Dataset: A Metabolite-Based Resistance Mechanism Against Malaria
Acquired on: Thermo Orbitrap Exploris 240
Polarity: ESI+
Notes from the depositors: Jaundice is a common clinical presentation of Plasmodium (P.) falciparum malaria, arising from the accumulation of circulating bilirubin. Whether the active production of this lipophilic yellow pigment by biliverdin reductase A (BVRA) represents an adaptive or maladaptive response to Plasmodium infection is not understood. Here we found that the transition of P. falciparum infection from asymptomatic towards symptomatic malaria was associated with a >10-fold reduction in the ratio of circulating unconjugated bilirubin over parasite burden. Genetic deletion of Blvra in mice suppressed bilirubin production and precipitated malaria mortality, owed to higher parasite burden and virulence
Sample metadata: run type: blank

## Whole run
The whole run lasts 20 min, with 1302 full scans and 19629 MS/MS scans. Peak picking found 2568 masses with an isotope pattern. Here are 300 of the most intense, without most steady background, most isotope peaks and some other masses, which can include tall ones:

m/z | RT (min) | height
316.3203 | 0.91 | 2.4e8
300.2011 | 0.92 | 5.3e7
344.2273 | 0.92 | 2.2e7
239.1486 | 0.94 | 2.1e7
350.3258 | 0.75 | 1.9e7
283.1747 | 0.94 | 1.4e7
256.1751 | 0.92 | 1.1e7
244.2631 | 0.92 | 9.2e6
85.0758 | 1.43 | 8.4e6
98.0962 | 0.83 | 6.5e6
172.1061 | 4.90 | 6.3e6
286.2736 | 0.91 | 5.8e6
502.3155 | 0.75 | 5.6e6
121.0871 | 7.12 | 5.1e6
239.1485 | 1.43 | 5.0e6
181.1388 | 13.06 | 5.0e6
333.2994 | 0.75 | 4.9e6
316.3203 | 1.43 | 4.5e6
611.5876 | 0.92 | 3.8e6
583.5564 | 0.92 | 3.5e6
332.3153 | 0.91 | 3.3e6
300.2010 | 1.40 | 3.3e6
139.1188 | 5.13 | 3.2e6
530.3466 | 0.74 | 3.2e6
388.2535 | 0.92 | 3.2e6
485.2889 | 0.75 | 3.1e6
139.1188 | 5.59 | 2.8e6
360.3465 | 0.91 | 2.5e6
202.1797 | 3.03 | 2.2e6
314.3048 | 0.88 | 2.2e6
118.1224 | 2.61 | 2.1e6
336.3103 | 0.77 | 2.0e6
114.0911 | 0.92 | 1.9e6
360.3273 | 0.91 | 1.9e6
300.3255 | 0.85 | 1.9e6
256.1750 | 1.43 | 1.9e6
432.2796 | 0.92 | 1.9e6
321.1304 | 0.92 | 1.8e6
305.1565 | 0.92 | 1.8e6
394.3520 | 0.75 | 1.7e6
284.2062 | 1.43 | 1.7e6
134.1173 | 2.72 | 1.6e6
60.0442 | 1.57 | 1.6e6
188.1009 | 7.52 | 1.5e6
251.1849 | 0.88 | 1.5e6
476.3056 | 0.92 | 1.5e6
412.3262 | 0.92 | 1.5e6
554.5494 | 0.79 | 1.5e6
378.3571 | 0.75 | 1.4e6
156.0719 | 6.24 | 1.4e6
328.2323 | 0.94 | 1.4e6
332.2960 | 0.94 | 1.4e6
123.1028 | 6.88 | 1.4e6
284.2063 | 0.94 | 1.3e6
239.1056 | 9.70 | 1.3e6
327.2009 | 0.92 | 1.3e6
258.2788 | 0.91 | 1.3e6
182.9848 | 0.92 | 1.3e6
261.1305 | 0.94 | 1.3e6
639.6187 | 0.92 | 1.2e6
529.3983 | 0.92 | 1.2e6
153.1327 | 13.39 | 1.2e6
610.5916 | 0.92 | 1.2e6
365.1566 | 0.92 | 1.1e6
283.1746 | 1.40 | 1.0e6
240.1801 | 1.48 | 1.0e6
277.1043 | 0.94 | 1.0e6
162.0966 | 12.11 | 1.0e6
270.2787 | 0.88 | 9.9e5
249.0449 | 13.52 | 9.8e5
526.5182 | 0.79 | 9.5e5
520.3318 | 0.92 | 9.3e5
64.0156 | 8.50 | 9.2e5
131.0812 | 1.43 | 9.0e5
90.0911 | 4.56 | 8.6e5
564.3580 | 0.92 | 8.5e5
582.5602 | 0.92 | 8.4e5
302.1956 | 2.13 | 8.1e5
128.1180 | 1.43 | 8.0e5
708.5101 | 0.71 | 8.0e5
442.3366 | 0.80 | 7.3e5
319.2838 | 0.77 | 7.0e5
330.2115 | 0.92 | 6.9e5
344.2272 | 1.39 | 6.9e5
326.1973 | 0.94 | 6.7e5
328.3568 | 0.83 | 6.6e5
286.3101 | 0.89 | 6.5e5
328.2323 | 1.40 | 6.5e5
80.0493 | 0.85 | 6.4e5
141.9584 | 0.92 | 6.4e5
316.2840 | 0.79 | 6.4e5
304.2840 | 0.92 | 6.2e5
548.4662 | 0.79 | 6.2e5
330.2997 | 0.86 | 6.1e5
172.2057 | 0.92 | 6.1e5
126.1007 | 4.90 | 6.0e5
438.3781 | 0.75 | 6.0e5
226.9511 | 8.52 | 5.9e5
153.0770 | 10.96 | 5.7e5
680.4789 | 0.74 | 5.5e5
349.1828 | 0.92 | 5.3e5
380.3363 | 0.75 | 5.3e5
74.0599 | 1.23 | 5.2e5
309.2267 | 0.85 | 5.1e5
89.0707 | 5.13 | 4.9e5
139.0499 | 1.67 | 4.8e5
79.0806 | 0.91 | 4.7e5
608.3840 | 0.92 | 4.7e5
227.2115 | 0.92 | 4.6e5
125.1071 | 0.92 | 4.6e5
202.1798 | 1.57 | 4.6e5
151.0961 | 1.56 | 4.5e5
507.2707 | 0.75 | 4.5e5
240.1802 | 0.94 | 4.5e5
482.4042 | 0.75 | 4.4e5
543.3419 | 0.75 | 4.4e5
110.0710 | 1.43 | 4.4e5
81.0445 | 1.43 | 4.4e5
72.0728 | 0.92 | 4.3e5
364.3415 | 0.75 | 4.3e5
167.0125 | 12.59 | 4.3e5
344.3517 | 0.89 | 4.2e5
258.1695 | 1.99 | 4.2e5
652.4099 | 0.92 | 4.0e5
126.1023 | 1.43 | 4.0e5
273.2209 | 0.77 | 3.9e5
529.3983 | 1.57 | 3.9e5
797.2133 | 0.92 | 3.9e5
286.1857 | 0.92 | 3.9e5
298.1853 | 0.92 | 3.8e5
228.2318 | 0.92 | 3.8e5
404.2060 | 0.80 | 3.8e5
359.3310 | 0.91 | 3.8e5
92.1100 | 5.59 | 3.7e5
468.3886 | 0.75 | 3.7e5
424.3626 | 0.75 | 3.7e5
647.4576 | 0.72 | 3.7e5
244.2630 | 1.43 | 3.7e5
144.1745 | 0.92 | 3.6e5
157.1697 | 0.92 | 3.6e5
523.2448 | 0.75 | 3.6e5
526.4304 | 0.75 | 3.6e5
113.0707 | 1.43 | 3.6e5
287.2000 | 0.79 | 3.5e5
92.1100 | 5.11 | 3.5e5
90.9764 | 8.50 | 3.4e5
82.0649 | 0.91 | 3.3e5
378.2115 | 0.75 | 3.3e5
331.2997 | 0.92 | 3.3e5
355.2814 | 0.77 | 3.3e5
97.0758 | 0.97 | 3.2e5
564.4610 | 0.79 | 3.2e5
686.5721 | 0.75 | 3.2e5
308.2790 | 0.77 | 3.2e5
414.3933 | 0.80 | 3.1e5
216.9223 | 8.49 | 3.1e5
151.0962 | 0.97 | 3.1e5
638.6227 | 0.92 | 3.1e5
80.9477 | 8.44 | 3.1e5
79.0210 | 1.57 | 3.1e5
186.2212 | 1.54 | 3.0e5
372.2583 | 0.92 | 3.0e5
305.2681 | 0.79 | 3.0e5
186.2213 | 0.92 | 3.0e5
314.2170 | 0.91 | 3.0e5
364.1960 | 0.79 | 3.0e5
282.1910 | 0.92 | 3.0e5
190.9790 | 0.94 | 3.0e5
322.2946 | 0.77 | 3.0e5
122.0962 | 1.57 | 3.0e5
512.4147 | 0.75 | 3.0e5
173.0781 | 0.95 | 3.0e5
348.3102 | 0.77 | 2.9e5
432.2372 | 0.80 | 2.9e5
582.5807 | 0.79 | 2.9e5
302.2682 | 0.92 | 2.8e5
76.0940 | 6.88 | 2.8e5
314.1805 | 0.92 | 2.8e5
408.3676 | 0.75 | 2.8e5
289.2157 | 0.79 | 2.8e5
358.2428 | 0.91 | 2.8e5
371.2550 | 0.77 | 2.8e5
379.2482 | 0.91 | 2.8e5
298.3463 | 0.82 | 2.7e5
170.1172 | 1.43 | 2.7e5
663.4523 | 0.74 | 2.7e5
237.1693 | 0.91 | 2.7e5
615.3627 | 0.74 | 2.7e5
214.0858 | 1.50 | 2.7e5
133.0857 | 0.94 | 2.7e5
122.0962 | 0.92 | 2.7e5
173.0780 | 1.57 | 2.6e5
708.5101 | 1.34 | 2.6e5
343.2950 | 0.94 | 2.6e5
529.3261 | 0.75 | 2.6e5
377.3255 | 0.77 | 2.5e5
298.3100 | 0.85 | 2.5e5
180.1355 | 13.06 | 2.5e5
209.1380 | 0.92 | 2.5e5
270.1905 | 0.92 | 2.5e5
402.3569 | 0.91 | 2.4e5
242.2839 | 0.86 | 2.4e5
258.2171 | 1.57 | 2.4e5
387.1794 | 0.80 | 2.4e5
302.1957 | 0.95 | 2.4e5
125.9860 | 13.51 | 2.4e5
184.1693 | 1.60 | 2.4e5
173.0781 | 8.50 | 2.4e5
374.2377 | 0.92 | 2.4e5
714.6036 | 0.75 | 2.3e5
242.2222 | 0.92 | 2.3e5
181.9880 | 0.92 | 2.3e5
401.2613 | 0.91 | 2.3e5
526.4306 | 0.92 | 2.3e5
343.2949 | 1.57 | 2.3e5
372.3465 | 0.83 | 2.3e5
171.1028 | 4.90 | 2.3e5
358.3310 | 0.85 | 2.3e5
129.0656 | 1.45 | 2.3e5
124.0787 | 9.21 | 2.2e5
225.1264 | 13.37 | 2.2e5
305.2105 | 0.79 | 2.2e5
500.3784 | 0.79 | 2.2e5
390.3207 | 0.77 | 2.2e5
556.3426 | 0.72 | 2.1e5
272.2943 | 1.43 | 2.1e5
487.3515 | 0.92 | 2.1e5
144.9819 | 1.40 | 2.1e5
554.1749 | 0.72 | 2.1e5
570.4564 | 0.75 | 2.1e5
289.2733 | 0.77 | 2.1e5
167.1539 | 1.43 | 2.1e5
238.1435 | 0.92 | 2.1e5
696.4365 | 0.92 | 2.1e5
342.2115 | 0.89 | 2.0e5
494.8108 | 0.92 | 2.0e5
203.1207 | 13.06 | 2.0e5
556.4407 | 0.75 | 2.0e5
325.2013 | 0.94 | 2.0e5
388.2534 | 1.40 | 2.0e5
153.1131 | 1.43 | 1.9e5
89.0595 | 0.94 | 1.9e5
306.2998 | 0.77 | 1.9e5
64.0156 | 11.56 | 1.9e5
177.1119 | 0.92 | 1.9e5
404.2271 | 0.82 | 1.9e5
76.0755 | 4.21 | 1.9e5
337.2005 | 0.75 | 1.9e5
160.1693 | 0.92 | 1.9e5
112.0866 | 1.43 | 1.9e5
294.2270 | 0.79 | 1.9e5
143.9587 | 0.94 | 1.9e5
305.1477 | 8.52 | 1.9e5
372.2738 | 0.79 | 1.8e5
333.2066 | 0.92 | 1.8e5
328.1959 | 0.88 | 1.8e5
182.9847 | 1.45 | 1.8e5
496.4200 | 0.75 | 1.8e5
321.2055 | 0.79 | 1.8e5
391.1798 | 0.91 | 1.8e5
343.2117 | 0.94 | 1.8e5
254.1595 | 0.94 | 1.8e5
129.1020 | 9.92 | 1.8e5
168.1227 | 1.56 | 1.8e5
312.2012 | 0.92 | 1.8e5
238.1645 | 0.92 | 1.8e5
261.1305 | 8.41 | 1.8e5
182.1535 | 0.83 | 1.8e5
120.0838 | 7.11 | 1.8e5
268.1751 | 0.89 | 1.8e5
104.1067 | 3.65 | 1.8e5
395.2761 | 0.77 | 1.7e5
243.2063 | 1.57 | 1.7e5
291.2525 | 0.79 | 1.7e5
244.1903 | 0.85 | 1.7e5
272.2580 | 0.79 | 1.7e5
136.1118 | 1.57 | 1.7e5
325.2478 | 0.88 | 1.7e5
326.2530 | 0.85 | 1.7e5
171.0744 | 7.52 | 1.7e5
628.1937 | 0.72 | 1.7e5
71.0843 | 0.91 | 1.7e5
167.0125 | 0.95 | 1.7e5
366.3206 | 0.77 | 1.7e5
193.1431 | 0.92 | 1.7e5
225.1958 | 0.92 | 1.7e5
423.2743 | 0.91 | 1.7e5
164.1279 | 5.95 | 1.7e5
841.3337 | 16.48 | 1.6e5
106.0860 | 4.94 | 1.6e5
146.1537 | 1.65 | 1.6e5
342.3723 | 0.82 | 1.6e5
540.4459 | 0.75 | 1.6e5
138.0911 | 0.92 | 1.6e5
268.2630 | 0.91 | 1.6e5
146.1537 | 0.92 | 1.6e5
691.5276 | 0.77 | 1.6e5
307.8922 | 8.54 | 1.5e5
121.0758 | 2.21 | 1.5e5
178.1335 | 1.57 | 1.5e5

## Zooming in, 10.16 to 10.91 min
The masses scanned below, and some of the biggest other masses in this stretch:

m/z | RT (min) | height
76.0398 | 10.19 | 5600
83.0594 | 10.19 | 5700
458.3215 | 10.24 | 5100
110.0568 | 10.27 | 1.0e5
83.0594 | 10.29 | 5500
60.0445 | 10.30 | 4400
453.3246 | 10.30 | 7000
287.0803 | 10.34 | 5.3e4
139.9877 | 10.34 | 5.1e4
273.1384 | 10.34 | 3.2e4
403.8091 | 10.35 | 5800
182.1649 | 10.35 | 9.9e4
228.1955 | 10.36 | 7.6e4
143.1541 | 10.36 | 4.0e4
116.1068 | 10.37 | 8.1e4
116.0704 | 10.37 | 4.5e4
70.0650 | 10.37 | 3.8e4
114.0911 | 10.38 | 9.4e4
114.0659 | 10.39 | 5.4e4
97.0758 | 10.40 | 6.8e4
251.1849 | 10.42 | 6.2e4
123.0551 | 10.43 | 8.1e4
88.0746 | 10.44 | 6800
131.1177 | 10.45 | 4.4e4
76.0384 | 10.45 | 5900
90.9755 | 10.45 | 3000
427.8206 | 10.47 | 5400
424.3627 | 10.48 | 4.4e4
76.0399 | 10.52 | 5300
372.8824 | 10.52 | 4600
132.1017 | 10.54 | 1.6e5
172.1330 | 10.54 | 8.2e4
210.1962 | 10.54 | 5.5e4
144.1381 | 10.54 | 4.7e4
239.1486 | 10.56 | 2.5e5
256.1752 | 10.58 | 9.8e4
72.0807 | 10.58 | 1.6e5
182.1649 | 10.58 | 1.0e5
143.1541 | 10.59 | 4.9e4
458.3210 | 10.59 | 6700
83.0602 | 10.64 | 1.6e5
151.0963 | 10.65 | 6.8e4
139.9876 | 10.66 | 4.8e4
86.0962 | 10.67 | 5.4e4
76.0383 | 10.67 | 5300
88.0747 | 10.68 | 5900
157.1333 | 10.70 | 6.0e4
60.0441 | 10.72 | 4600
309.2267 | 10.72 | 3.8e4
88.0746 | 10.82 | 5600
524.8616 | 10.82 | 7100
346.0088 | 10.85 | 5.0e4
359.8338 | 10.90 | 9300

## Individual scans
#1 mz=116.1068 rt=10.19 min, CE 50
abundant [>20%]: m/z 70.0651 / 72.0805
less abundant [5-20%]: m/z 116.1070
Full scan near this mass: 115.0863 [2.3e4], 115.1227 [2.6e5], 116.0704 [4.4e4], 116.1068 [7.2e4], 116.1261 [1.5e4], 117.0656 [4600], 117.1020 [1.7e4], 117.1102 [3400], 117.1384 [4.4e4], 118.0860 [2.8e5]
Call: Ion formula C6H14NO+; adduct and structure open.
Annotated peaks:
  70.0651: C4H8N+ (C2H6O lost)
  72.0805: C4H10N+ (C2H4O lost)
  116.1070: C6H14NO+ precursor

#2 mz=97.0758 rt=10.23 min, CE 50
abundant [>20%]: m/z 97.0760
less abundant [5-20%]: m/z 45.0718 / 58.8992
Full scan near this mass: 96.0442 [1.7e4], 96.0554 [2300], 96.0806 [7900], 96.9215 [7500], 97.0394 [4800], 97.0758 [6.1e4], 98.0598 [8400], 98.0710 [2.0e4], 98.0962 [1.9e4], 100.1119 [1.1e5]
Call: Ion formula C5H9N2+; adduct and structure open. This scan alone may not settle the call.

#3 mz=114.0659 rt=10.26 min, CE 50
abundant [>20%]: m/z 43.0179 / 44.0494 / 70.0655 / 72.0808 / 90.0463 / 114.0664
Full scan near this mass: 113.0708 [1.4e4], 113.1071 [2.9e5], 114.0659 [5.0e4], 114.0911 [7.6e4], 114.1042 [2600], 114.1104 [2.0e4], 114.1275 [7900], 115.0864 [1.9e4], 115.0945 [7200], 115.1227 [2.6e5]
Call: Ion C4H8N3O+, likely [M+H]+ of C4H7N3O; structure open. The spectrum may be mixed.
Annotated peaks:
  43.0179: C2H3O+ (C2H5N3 lost)
  44.0494: C2H6N+ (C2H2N2O lost)
  114.0664: C4H8N3O+ precursor

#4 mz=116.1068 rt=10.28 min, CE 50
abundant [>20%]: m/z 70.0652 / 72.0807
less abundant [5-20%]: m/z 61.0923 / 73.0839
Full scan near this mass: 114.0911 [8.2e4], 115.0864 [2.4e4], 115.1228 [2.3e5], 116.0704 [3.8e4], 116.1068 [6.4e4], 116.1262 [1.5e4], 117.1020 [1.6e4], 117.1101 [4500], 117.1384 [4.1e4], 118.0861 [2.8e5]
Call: Ion formula C6H14NO+; adduct and structure open.
Annotated peaks:
  70.0652: C4H8N+ (C2H6O lost)
  72.0807: C4H10N+ (C2H4O lost)

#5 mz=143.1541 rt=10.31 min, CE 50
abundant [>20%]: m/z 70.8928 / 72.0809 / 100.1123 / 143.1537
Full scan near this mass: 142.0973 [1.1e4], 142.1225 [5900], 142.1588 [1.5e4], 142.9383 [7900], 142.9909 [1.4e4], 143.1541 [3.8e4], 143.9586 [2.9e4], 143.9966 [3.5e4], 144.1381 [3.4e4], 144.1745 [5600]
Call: Ion C8H19N2+, likely [M+H]+ of C8H18N2; structure open.
Annotated peaks:
  72.0809: C4H10N+ (C4H9N lost)
  100.1123: C6H14N+ (C2H5N lost)
  143.1537: C8H19N2+ precursor

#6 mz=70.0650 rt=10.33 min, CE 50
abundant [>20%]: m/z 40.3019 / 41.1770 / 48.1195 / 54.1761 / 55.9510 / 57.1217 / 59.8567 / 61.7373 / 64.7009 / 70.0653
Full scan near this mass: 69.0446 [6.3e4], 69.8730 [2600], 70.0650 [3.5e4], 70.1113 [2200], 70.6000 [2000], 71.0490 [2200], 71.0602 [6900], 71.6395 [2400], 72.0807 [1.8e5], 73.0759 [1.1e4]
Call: Ion formula C4H8N+; adduct and structure open. Possibly formed in the source. Much of the strong signal is not assigned to this ion.

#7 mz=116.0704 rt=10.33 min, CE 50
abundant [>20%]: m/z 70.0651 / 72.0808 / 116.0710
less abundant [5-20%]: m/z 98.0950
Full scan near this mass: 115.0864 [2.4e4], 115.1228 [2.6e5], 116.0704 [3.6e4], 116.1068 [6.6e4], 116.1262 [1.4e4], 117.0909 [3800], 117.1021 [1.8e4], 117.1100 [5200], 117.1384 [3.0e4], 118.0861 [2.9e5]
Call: [M+H]+ of C5H9NO2; best candidate, uncertain: Proline, O=C(O)C1CCCN1. The spectrum may be mixed.
Annotated peaks:
  70.0651: C4H8N+ (CH2O2 lost)
  72.0808: C4H10N+ (CO2 lost)
  116.0710: C5H10NO2+ precursor
Ranked candidates for C5H9NO2 [M+H]+:
  Proline, O=C(O)C1CCCN1, p=52%
  Allylglycine, C=CCC(N)C(=O)O, p=3%
  other, p=45%

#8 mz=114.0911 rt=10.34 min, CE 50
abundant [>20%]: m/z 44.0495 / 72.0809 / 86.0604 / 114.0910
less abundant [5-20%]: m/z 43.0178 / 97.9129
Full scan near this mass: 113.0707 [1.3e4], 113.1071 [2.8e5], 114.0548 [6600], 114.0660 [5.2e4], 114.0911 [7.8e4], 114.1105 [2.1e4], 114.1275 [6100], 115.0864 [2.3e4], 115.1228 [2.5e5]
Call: Ion formula C6H12NO+; adduct and structure open.
Annotated peaks:
  43.0178: C2H3O+ (C4H9N lost)
  44.0495: C2H6N+ (C4H6O lost)
  72.0809: C4H10N+ (C2H2O lost)
  86.0604: C4H8NO+ (C2H4 lost)
  114.0910: C6H12NO+ precursor

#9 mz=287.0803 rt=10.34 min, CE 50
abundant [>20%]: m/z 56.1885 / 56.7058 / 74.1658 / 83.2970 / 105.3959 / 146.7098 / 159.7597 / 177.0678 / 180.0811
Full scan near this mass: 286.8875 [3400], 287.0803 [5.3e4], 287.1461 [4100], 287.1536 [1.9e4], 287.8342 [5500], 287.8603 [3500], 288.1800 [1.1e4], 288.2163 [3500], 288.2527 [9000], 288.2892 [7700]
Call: Best ion formula, uncertain: C9H21O6P2+. This scan alone may not settle the call. Much of the strong signal is not assigned to this ion.

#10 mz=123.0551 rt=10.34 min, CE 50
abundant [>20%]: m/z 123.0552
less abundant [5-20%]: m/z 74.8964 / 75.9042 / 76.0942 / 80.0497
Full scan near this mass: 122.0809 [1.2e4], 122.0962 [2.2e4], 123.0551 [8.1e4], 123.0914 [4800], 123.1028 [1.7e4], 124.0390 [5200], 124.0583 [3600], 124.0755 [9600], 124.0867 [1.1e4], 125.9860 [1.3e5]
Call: Ion C6H7N2O+, likely [M+H]+ of C6H6N2O; structure open.

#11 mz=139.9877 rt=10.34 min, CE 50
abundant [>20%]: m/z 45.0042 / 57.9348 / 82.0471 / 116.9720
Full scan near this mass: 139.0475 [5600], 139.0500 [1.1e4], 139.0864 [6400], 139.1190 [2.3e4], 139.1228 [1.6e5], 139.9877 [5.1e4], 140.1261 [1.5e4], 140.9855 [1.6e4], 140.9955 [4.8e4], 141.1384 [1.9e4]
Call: Likely inorganic or metal-containing ion.

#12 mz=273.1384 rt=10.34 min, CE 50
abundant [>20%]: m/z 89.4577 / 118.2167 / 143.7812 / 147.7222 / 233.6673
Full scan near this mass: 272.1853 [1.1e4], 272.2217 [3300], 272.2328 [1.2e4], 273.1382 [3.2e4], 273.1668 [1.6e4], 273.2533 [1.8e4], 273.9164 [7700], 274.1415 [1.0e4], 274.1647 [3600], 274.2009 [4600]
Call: Ion formula C19H17N2+; adduct and structure open. This scan alone may not settle the call. Much of the strong signal is not assigned to this ion. The spectrum may be mixed.

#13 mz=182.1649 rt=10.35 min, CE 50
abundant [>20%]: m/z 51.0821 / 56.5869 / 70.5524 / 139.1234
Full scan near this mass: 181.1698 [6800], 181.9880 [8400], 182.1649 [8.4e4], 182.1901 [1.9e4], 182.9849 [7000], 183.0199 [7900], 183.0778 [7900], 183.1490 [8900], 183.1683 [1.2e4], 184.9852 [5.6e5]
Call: Ion C10H20N3+, likely [M+H]+ of C10H19N3; structure open.
Annotated peaks:
  139.1234: C8H15N2+ (C2H5N lost)

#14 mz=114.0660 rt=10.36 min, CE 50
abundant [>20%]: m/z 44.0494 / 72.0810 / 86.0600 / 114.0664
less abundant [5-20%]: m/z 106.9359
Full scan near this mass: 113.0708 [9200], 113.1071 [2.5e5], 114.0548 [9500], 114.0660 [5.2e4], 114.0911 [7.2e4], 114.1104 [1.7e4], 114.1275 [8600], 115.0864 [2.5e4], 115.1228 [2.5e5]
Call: Ion C4H8N3O+, likely [M+H]+ of C4H7N3O; structure open. The spectrum may be mixed.

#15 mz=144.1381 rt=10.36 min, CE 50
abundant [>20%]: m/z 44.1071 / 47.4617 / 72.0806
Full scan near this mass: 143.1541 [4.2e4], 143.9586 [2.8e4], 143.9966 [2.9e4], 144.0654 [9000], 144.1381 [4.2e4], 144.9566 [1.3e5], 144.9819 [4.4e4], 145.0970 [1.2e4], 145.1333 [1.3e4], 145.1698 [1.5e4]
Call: Ion formula C8H18NO+; adduct and structure open. This scan alone may not settle the call. The spectrum may be mixed.
Annotated peaks:
  72.0806: C4H10N+ (C4H8O lost)

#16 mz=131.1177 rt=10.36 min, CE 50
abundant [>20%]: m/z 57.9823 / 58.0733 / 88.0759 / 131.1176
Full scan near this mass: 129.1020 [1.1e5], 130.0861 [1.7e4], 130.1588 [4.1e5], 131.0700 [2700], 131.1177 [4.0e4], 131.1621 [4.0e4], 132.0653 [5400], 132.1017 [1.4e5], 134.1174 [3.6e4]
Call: Ion formula C6H15N2O+; adduct and structure open. The spectrum may be mixed.

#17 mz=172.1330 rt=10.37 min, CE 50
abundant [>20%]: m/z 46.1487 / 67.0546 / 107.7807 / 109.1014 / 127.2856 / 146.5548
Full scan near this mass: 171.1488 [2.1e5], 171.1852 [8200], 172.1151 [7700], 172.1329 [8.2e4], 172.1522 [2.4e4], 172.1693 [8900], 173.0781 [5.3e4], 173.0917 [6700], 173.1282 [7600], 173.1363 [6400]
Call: Ion formula C9H18NO2+; adduct and structure open. Much of the strong signal is not assigned to this ion.

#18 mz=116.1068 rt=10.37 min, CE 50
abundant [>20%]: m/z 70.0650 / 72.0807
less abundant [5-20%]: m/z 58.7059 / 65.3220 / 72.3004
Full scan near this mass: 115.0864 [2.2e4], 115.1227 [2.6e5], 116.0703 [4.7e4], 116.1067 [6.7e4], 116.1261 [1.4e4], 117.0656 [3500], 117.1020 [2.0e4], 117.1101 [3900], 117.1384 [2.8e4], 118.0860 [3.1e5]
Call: Ion formula C6H14NO+; adduct and structure open.
Annotated peaks:
  70.0650: C4H8N+ (C2H6O lost)
  72.0807: C4H10N+ (C2H4O lost)

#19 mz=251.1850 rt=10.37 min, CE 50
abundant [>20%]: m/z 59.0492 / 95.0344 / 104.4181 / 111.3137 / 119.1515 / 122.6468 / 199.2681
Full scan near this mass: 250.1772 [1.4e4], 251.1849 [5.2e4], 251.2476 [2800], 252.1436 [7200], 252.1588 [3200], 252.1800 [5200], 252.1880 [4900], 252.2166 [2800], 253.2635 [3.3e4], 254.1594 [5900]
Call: Ion formula C12H27O5+; adduct and structure open. Much of the strong signal is not assigned to this ion.

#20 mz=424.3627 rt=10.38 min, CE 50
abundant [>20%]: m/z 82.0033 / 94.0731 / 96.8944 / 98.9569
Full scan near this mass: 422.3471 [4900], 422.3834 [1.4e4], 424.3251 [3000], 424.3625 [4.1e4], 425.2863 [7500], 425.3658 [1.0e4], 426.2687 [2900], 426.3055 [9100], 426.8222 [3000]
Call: Best ion formula, uncertain: C22H50NO6+. This scan alone may not settle the call. Much of the strong signal is not assigned to this ion.

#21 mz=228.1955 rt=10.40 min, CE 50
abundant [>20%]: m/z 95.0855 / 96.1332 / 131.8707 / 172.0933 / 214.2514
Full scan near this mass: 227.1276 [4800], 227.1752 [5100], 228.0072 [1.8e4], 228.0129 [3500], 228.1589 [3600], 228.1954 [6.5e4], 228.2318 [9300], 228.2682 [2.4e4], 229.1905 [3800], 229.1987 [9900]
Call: Ion formula C13H26NO2+; adduct and structure open. Much of the strong signal is not assigned to this ion.

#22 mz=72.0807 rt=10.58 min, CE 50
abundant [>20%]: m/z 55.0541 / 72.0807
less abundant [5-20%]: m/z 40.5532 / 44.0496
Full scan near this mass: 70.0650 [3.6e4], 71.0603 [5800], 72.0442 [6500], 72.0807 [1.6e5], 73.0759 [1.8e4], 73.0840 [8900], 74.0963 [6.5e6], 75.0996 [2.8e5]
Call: Ion C4H10N+, likely [M+H]+ of C4H9N; structure open.
Annotated peaks:
  44.0496: C2H6N+ (C2H4 lost)
  55.0541: C4H7+ (NH3 lost)
  72.0807: C4H10N+ precursor
Ranked candidates:
  Pyrrolidine, C1CCNC1 as [M+H]+, p=22%
  1-aminobutan-2-ol, CCC(O)CN as [M+H-H2O]+, p=3%
  other, p=75%

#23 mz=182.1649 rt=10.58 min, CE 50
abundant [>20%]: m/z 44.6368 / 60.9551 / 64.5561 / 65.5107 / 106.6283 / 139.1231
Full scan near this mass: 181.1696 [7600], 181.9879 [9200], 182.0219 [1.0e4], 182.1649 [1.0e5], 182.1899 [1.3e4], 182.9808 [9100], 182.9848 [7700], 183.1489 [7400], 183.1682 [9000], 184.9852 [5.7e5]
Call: Best ion formula, uncertain: C10H20N3+. Much of the strong signal is not assigned to this ion.

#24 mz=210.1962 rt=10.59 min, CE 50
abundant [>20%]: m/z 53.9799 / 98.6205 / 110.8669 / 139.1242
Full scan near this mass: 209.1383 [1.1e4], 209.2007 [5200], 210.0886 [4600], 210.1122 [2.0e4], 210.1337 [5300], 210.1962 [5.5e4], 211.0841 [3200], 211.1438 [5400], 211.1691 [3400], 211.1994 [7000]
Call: Ion formula C12H24N3+; adduct and structure open. This scan alone may not settle the call. Much of the strong signal is not assigned to this ion.

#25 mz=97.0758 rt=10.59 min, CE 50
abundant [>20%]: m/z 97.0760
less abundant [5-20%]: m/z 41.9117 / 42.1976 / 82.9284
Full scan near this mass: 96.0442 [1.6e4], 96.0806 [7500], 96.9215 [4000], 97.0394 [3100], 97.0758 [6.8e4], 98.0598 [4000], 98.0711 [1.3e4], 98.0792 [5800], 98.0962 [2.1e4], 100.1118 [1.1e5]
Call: Ion formula C5H9N2+; adduct and structure open. This scan alone may not settle the call.

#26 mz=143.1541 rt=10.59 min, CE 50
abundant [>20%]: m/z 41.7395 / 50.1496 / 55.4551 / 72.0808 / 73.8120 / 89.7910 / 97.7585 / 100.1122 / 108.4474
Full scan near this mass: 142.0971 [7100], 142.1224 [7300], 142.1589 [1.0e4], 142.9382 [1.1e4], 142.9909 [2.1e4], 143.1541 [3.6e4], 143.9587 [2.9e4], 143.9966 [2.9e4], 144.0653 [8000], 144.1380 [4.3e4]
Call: Ion formula C8H19N2+; adduct and structure open. Much of the strong signal is not assigned to this ion. The spectrum may be mixed.

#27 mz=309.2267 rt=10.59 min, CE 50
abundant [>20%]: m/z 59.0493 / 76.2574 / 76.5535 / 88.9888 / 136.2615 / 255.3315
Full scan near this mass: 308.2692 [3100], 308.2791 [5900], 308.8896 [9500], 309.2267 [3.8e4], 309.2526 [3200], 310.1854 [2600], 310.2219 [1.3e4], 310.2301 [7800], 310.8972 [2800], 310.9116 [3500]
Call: Best ion formula, uncertain: C15H33O6+. This scan alone may not settle the call. Much of the strong signal is not assigned to this ion.

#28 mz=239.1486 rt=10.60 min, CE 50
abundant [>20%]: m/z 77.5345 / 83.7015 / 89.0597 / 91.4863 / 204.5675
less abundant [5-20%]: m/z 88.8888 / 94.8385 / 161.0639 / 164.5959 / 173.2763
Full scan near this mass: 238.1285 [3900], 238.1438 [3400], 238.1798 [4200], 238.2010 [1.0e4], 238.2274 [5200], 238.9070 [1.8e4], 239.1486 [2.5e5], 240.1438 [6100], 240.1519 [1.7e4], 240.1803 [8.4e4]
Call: Ion formula C10H23O6+; adduct and structure open. Much of the strong signal is not assigned to this ion.

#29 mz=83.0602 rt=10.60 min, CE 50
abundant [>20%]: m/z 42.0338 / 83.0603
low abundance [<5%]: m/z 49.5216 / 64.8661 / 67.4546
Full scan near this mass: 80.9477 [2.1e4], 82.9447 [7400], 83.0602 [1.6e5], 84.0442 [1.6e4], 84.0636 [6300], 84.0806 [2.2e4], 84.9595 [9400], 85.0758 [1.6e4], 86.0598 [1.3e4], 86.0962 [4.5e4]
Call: Ion formula C4H7N2+; adduct and structure open. This scan alone may not settle the call.
Annotated peaks:
  42.0338: C2H4N+ (C2H3N lost)
  83.0603: C4H7N2+ precursor

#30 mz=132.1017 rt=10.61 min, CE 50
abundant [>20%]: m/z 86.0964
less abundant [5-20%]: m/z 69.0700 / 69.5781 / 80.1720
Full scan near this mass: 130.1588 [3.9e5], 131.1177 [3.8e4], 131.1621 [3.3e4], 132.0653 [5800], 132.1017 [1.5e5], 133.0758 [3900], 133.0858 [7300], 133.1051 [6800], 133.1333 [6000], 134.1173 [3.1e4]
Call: [M+H]+ of C6H13NO2; a weak lead is Isoleucine, CCC(C)C(N)C(=O)O or something close to it.
Annotated peaks:
  69.0700: C5H9+ (CH5NO2 lost)
  86.0964: C5H12N+ (CH2O2 lost)
Ranked candidates for C6H13NO2 [M+H]+:
  Isoleucine, CCC(C)C(N)C(=O)O, p=26%
  Leucine, CC(C)CC(N)C(=O)O, p=9%
  Norleucine, CCCCC(N)C(=O)O, p=3%
  other, p=62%

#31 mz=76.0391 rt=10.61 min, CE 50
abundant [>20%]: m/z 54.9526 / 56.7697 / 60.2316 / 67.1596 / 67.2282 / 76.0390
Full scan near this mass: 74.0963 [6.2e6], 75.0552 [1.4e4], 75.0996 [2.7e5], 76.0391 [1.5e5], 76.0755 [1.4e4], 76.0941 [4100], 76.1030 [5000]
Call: Best ion formula, uncertain: C2H6NO2+. This scan alone may not settle the call. Much of the strong signal is not assigned to this ion.

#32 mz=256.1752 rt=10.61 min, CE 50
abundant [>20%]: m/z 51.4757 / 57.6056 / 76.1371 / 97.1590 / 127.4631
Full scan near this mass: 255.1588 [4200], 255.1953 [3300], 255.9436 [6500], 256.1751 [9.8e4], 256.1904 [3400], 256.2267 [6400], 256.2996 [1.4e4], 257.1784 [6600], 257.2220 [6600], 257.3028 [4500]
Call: Ion formula C10H26NO6+; adduct and structure open. Another ion of the same compound would help confirm this. Much of the strong signal is not assigned to this ion.

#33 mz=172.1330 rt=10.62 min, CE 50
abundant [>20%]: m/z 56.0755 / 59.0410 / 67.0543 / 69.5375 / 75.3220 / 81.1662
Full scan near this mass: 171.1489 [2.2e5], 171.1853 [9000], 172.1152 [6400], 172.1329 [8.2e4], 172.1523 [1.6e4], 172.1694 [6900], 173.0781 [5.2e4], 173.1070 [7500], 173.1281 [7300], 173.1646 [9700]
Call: Ion formula C9H18NO2+; adduct and structure open. Much of the strong signal is not assigned to this ion.

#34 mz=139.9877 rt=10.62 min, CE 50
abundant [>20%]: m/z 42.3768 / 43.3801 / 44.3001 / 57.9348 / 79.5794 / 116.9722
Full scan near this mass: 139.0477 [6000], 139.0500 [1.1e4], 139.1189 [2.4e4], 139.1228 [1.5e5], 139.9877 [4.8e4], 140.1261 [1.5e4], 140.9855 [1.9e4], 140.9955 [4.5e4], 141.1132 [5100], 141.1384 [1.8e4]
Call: Likely inorganic or metal-containing ion.

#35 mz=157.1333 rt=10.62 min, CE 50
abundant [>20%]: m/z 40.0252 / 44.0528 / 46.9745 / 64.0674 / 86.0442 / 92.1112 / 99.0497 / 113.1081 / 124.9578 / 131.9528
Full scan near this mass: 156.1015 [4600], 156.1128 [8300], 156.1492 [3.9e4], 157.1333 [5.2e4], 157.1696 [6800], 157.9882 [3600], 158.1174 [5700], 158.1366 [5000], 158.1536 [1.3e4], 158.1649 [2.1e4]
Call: Ion formula C8H17N2O+; adduct and structure open. This scan alone may not settle the call. Much of the strong signal is not assigned to this ion.

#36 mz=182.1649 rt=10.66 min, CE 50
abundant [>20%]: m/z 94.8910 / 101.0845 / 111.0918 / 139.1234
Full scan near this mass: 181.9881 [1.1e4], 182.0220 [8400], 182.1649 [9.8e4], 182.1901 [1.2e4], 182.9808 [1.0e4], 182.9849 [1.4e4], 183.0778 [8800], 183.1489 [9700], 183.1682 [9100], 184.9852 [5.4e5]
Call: Ion formula C10H20N3+; adduct and structure open.
Annotated peaks:
  111.0918: C6H11N2+ (C4H9N lost)
  139.1234: C8H15N2+ (C2H5N lost)

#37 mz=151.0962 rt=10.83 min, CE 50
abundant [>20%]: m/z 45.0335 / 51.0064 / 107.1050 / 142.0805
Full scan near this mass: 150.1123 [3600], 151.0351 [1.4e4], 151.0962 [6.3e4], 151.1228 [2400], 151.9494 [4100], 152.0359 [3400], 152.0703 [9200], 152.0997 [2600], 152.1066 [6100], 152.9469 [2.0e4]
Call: Ion formula C6H15O4+; adduct and structure open.
Annotated peaks:
  45.0335: C2H5O+
Ranked candidates for C6H14O4 [M+H]+:
  Triethylene glycol, OCCOCCOCCO, p=25%
  other, p=75%

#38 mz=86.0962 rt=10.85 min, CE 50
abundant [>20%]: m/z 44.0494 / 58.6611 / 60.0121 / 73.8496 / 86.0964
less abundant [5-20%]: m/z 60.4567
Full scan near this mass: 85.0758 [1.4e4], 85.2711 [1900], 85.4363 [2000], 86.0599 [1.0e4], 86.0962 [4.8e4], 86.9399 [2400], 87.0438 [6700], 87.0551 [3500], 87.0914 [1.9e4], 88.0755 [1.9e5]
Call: Ion formula C5H12N+; adduct and structure open.

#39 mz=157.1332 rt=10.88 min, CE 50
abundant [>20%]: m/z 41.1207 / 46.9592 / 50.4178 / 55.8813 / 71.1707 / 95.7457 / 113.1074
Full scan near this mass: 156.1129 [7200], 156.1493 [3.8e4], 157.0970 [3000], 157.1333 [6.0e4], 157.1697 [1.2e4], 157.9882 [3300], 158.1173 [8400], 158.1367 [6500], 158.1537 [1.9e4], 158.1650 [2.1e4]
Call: Ion formula C8H17N2O+; adduct and structure open. Much of the strong signal is not assigned to this ion.

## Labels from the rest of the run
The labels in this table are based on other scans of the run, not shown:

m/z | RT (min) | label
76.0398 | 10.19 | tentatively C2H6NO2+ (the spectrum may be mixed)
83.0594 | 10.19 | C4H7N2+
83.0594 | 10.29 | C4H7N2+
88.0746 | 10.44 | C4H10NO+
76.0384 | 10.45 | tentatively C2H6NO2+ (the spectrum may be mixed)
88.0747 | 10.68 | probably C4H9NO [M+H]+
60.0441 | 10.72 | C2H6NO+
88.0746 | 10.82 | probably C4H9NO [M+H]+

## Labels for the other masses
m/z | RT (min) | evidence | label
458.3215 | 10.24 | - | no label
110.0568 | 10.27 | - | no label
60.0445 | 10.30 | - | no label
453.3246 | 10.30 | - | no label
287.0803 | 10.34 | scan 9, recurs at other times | tentatively C9H21O6P2+ (the spectrum may be mixed) (perhaps background, or a peak's tail)
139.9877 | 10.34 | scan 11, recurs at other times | probably an inorganic or metal-containing ion (perhaps background, or a peak's tail)
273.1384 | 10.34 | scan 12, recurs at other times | probably C19H17N2+ (the spectrum may be mixed) (perhaps background, or a peak's tail)
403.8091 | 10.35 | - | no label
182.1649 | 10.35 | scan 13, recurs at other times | probably C10H19N3 [M+H]+ (perhaps background, or a peak's tail)
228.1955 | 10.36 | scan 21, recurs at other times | probably C13H26NO2+ (the spectrum may be mixed) (perhaps background, or a peak's tail)
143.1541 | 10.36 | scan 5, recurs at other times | probably C8H18N2 [M+H]+ (perhaps background, or a peak's tail)
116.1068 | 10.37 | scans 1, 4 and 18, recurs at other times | C6H14NO+ (perhaps background, or a peak's tail)
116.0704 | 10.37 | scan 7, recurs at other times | tentatively Proline, C5H9NO2 [M+H]+ (the spectrum may be mixed) (perhaps background, or a peak's tail)
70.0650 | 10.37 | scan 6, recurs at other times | probably C4H8N+ (the spectrum may be mixed) (perhaps background, or a peak's tail)
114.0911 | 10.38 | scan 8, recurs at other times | C6H12NO+ (perhaps background, or a peak's tail)
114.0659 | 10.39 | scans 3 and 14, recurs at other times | probably C4H7N3O [M+H]+ (the spectrum may be mixed) (perhaps background, or a peak's tail)
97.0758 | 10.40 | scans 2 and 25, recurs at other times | probably C5H9N2+ (perhaps background, or a peak's tail)
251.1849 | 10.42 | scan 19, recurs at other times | probably C12H27O5+ (the spectrum may be mixed) (perhaps background, or a peak's tail)
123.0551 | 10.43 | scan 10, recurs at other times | probably C6H6N2O [M+H]+ (perhaps background, or a peak's tail)
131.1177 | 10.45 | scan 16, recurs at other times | probably C6H15N2O+ (the spectrum may be mixed) (perhaps background, or a peak's tail)
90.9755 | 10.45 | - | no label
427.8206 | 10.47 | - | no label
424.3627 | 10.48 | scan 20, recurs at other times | tentatively C22H50NO6+ (the spectrum may be mixed) (perhaps background, or a peak's tail)
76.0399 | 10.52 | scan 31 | tentatively C2H6NO2+ (the spectrum may be mixed)
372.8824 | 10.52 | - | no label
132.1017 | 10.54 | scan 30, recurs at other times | tentatively Isoleucine or an isomer, C6H13NO2 [M+H]+ (perhaps background, or a peak's tail)
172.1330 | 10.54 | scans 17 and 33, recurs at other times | probably C9H18NO2+ (the spectrum may be mixed) (perhaps background, or a peak's tail)
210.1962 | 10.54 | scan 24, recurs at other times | probably C12H24N3+ (the spectrum may be mixed) (perhaps background, or a peak's tail)
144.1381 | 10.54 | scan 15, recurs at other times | probably C8H18NO+ (the spectrum may be mixed) (perhaps background, or a peak's tail)
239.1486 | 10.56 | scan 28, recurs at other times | probably C10H23O6+ (the spectrum may be mixed) (perhaps background, or a peak's tail)
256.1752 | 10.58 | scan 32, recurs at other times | probably C10H26NO6+ (the spectrum may be mixed) (perhaps background, or a peak's tail)
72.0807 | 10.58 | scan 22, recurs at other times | probably C4H9N [M+H]+ (perhaps background, or a peak's tail)
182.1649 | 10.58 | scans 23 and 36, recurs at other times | tentatively C10H20N3+ (the spectrum may be mixed) (perhaps background, or a peak's tail)
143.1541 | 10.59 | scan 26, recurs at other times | probably C8H19N2+ (the spectrum may be mixed) (perhaps background, or a peak's tail)
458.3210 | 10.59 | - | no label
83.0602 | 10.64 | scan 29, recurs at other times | probably C4H7N2+ (perhaps background, or a peak's tail)
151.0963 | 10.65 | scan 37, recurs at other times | C6H15O4+ (perhaps background, or a peak's tail)
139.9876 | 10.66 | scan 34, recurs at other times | probably an inorganic or metal-containing ion (perhaps background, or a peak's tail)
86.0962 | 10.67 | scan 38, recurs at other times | probably C5H12N+ (perhaps background, or a peak's tail)
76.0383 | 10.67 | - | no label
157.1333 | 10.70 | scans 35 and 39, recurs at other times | probably C8H17N2O+ (the spectrum may be mixed) (perhaps background, or a peak's tail)
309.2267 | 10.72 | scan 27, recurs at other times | tentatively C15H33O6+ (the spectrum may be mixed) (perhaps background, or a peak's tail)
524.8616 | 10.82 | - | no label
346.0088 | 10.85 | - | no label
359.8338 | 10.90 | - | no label